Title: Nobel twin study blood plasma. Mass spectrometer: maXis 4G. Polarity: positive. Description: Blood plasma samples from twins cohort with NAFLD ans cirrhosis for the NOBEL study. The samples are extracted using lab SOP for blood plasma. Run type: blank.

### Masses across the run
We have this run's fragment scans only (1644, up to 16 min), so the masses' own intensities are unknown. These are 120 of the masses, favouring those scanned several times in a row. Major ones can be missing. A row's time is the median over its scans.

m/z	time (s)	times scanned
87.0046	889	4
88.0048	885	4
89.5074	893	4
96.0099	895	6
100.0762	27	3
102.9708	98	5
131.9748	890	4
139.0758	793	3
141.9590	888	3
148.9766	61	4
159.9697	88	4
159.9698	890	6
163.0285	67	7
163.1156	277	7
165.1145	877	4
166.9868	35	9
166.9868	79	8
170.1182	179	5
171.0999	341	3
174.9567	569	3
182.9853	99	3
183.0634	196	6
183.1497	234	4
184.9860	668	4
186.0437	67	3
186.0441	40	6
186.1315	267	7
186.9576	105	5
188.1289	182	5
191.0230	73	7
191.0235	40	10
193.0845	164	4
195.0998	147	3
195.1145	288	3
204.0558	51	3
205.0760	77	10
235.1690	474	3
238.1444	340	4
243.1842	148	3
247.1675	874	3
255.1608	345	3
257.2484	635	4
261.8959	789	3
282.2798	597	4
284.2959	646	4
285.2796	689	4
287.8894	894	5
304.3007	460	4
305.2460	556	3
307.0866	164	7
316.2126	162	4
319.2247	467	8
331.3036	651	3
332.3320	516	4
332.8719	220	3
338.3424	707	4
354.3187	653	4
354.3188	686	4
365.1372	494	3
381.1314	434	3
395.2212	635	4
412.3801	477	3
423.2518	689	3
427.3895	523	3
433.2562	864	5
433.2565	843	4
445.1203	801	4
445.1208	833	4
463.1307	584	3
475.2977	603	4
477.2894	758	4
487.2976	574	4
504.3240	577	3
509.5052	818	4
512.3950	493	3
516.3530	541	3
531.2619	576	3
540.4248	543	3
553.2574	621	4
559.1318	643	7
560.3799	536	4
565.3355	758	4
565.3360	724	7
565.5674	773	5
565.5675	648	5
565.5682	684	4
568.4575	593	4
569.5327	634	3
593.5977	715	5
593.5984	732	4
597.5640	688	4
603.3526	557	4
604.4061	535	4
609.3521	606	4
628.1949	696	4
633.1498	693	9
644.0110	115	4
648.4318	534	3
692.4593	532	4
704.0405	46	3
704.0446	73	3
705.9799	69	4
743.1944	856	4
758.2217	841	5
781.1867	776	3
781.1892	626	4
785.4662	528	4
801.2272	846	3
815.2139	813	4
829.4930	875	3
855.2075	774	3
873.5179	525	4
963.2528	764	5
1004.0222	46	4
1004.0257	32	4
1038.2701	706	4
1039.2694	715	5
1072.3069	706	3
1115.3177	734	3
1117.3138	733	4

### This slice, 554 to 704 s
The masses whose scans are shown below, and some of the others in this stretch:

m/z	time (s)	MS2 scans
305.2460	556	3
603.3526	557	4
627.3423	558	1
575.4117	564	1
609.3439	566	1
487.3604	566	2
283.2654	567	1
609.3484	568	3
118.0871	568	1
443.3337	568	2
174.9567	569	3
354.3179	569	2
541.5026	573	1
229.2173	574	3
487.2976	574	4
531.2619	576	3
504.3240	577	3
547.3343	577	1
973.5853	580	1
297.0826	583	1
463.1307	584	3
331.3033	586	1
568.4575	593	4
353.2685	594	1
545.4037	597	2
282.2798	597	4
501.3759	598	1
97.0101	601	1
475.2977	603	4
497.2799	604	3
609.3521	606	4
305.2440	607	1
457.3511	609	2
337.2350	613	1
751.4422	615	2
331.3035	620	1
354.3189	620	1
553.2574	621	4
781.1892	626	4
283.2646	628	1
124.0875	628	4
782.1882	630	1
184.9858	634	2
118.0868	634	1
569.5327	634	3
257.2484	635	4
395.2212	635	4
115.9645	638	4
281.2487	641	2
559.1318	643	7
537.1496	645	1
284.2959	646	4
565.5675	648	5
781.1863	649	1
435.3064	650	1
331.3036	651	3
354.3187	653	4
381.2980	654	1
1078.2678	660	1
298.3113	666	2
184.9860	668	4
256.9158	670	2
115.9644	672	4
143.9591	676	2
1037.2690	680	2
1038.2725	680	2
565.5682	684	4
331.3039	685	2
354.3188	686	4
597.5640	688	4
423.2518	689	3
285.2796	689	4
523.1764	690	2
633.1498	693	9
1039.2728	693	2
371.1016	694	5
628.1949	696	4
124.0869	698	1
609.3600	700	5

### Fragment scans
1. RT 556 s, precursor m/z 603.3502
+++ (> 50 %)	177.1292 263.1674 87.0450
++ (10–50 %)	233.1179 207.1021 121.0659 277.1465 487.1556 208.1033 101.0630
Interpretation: Best ion formula, uncertain: C34H51O9+. The call may need more than this one scan. Much of the strong signal is not assigned to this ion.

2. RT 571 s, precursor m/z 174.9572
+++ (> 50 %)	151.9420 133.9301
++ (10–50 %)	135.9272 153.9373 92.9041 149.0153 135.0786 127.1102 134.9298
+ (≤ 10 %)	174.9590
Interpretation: Likely inorganic or metal-containing ion.

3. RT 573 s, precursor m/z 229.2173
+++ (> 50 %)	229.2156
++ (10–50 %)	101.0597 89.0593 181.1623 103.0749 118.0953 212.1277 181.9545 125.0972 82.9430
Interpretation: Ion formula C14H29O2+; adduct and structure open. A better scan would help confirm this. Much of the strong signal is not assigned to this ion.

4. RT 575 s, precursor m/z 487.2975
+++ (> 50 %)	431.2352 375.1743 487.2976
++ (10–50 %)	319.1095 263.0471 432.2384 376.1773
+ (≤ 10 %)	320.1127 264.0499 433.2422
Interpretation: Precursor loses C4H8 to 431.2352. Ion C29H44O4P+, likely [M+H]+ of C29H43O4P; structure open. A better scan would help confirm this.
Candidates for C29H43O4P [M+H]+, with the chance of each:
- CC(C)(C)c1cc2c(c(C(C)(C)C)c1)OP(=O)(O)Oc1c(cc(C(C)(C)C)cc1C(C)(C)C)C2: 0.32
- something else: 0.68

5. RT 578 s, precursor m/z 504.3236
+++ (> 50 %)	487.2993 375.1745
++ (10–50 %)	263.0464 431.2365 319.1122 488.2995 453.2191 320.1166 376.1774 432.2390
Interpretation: Appears at about the same time as scan 4, and the two masses fit one molecule, C29H43O4P, as [M+H]+ there and [M+NH4]+ here. So this ion is probably C29H47NO4P+.

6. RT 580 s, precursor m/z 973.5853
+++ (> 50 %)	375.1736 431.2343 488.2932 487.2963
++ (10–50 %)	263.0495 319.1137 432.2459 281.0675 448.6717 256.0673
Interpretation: Ion C58H87O8P2+, likely [2M+H]+ of C29H43O4P; structure open. Class: Organic phosphoric acids and derivatives. Another ion of the same compound would help confirm this.

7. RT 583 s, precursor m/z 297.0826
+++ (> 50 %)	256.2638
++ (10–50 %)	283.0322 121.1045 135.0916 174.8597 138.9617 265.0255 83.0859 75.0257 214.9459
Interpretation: Unknown.

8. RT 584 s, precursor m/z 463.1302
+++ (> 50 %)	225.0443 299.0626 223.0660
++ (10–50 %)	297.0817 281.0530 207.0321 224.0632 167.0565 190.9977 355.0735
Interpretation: Unassigned.

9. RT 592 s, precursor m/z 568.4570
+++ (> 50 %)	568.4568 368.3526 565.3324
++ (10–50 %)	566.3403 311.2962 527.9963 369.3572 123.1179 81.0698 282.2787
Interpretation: Assigned ions: 368.3526 C23H46NO2+, 282.2787 C18H36NO+, 81.0698 C6H9+. Best ion formula, uncertain: C33H62NO6+.

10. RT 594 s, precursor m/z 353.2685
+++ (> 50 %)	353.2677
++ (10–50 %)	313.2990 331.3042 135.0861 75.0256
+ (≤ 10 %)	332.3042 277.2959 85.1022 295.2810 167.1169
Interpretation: Not annotated.

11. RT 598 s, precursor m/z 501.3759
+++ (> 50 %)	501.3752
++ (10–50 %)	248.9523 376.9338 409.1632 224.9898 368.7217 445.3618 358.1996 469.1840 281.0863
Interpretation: Best ion formula, uncertain: C26H54NaO7+. Another ion of the same compound would help confirm this. Much of the strong signal is not assigned to this ion.

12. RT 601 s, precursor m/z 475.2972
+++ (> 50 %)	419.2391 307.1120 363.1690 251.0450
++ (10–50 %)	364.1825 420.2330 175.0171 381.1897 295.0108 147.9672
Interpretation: Best ion formula, uncertain: C28H44O4P+.

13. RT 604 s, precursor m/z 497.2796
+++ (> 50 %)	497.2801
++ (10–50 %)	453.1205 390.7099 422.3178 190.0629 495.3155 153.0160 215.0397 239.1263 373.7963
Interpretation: Ion formula C28H43NaO4P+; adduct and structure open. Another ion of the same compound would help confirm this.

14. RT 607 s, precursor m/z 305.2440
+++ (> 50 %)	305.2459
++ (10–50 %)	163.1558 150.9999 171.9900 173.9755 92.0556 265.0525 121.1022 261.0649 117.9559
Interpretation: Best ion formula, uncertain: C18H34NaO2+. Another ion of the same compound would help confirm this. Much of the strong signal is not assigned to this ion.

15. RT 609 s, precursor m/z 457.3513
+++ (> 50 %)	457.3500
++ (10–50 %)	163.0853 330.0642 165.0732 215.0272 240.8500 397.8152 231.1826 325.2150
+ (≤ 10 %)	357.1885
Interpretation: Best ion formula, uncertain: C24H50NaO6+. Another ion of the same compound would help confirm this.

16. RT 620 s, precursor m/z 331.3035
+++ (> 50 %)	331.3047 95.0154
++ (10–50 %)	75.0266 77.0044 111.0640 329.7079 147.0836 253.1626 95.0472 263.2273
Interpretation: Unknown.

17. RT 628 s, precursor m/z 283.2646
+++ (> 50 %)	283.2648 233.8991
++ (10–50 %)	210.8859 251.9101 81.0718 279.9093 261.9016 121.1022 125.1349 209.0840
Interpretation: Ion formula C18H35O2+; adduct and structure open. A better scan would help confirm this. Much of the strong signal is not assigned to this ion.

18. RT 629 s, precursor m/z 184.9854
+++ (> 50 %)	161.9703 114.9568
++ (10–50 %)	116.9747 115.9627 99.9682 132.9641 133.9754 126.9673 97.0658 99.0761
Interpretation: Likely inorganic or metal-containing ion.

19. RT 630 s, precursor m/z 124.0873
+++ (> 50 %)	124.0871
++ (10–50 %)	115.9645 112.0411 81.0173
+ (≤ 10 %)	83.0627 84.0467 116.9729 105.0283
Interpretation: Ion formula C6H10N3+; adduct and structure open. A better scan would help confirm this.

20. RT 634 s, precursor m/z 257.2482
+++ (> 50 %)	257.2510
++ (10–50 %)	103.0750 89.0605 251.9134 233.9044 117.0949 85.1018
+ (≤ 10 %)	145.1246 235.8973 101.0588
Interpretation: Unknown.

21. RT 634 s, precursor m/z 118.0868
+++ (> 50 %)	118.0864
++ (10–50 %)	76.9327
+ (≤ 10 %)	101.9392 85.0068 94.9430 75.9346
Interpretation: Best ion formula, uncertain: C5H12NO2+. A better scan would help confirm this.

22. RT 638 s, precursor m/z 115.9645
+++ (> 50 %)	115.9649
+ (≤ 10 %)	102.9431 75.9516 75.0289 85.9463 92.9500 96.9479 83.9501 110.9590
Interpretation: Likely inorganic or metal-containing ion.

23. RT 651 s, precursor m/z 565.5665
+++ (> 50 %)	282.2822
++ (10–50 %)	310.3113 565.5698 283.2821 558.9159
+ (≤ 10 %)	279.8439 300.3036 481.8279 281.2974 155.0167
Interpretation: Best ion formula, uncertain: C36H73N2O2+. A better scan would help confirm this.

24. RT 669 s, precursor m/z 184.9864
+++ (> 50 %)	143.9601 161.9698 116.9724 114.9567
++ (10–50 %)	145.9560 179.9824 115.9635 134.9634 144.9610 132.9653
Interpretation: Likely inorganic or metal-containing ion.

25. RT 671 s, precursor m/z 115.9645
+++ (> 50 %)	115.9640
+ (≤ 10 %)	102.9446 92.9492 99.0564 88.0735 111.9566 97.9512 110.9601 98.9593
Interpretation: Likely inorganic or metal-containing ion.

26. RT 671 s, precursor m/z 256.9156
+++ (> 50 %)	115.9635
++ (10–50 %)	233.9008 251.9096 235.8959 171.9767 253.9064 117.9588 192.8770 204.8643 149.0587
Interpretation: Likely inorganic or metal-containing ion.

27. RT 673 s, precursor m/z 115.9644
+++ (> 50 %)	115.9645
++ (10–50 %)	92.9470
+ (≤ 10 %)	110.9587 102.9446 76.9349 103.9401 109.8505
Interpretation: Likely inorganic or metal-containing ion.

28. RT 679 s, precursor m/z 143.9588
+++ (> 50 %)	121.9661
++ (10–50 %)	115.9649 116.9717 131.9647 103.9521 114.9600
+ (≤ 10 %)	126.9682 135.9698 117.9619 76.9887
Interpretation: Likely inorganic or metal-containing ion.

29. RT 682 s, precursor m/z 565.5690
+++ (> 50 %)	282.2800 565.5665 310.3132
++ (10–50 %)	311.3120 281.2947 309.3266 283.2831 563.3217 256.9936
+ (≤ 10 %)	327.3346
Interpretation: Best ion formula, uncertain: C36H73N2O2+. A better scan would help confirm this.

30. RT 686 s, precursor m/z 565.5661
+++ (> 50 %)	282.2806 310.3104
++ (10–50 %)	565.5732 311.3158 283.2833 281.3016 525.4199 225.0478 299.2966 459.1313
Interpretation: Best ion formula, uncertain: C36H73N2O2+. A better scan would help confirm this.
Candidates for C36H72N2O2 [M+H]+, with the chance of each:
- N-[2-(hexadecanoylamino)ethyl]octadecanamide, CCCCCCCCCCCCCCCCCC(=O)NCCNC(=O)CCCCCCCCCCCCCCC: 0.13
- N-[4-(hexadecanoylamino)butyl]hexadecanamide, CCCCCCCCCCCCCCCC(=O)NCCCCNC(=O)CCCCCCCCCCCCCCC: 0.05
- something else: 0.82

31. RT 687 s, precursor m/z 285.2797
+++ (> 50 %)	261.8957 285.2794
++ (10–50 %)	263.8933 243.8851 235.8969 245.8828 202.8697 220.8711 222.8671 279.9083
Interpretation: Ion formula C18H37O2+; adduct and structure open. A better scan would help confirm this. Much of the strong signal is not assigned to this ion.

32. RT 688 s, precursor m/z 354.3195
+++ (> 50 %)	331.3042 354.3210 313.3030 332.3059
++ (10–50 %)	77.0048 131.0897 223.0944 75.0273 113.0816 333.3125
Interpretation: Not annotated.

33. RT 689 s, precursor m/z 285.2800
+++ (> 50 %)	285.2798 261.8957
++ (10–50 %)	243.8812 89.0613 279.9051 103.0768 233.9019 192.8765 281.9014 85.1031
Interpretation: Ion formula C18H37O2+; adduct and structure open. A better scan would help confirm this. Much of the strong signal is not assigned to this ion.

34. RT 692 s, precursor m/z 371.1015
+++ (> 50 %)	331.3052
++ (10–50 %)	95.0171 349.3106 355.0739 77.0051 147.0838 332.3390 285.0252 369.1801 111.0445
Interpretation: No confident match or formula.

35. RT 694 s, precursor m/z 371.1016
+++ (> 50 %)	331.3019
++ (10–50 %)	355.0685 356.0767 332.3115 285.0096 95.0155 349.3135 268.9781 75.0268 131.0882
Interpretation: Unassigned.

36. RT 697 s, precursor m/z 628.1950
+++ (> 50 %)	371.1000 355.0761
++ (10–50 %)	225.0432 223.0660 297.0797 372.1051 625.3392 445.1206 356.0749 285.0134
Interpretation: Likely siloxane background ion. A better scan would help confirm this.

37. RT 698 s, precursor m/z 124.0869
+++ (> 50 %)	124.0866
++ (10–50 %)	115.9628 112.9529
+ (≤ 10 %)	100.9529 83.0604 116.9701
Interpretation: Best ion formula, uncertain: C6H10N3+. A better scan would help confirm this.

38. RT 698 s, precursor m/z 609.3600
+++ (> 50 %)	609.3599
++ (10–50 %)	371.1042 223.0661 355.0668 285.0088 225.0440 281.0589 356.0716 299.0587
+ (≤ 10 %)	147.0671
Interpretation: Likely siloxane background ion. A better scan would help confirm this.

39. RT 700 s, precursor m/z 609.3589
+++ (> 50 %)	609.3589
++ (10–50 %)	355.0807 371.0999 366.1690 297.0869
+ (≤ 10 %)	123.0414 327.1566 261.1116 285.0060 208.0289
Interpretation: Likely siloxane background ion. A better scan would help confirm this.

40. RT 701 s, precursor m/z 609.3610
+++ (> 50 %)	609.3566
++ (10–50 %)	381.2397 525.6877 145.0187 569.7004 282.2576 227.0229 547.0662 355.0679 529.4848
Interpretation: Likely siloxane background ion. A better scan would help confirm this.

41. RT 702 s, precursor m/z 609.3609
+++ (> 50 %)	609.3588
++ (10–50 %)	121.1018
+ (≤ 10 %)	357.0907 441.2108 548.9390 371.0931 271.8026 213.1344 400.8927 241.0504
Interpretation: Likely siloxane background ion. A better scan would help confirm this.

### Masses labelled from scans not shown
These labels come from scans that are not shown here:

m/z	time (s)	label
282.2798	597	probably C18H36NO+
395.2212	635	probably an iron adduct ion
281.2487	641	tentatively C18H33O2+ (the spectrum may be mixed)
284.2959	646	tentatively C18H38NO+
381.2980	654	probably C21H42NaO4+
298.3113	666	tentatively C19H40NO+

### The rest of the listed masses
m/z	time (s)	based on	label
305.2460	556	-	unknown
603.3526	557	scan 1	tentatively C34H51O9+ (the spectrum may be mixed)
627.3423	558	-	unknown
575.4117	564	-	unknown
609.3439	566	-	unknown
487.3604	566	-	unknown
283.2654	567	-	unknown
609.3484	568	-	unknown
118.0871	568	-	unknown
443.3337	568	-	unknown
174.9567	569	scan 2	probably an inorganic or metal-containing ion
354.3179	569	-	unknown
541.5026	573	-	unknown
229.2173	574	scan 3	probably C14H29O2+ (the spectrum may be mixed)
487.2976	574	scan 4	probably C29H43O4P [M+H]+
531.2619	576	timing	probably [M+2Na-H]+ of the molecule that gives 487.2976 (C29H43O4P)
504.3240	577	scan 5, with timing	probably [M+NH4]+ of the molecule that gives 487.2976 (C29H43O4P)
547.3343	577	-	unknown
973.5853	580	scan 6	probably C29H43O4P [2M+H]+
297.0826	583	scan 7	unknown
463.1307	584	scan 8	unknown
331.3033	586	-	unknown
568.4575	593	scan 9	tentatively C33H62NO6+
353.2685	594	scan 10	unknown
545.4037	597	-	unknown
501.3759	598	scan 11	tentatively C26H54NaO7+ (the spectrum may be mixed)
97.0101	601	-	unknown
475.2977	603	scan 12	tentatively C28H44O4P+
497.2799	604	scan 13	probably C28H43NaO4P+
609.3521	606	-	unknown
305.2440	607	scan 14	tentatively C18H34NaO2+ (the spectrum may be mixed)
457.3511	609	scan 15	tentatively C24H50NaO6+
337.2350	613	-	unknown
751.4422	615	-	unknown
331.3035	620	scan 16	unknown
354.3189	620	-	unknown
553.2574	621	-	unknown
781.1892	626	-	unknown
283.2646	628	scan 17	probably C18H35O2+ (the spectrum may be mixed)
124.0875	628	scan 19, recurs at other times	probably C6H10N3+ (perhaps background, or a peak's tail)
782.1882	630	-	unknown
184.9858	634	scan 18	probably an inorganic or metal-containing ion
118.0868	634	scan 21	tentatively C5H12NO2+
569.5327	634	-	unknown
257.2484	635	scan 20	unknown
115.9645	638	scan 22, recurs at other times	probably an inorganic or metal-containing ion (perhaps background, or a peak's tail)
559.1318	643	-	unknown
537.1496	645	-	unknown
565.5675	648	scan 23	tentatively C36H73N2O2+
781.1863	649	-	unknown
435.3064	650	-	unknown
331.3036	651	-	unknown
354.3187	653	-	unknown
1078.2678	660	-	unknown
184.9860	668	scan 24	probably an inorganic or metal-containing ion
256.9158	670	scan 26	probably an inorganic or metal-containing ion
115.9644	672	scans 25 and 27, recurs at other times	probably an inorganic or metal-containing ion (perhaps background, or a peak's tail)
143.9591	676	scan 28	probably an inorganic or metal-containing ion
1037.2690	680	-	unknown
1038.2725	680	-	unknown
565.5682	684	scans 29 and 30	tentatively C36H73N2O2+
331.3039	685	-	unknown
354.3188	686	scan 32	unknown
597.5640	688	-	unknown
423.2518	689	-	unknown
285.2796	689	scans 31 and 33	probably C18H37O2+ (the spectrum may be mixed)
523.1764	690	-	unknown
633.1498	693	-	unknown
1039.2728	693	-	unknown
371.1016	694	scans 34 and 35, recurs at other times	unknown (perhaps background, or a peak's tail)
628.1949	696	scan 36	probably a siloxane background ion
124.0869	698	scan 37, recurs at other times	tentatively C6H10N3+ (perhaps background, or a peak's tail)
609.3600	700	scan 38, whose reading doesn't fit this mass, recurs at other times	unknown (perhaps background, or a peak's tail)

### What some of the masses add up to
- At 574 s, 3 masses probably come from one molecule, C29H43O4P: 487.2976 [M+H]+, 504.3240 [M+NH4]+ and 531.2619 [M+2Na-H]+.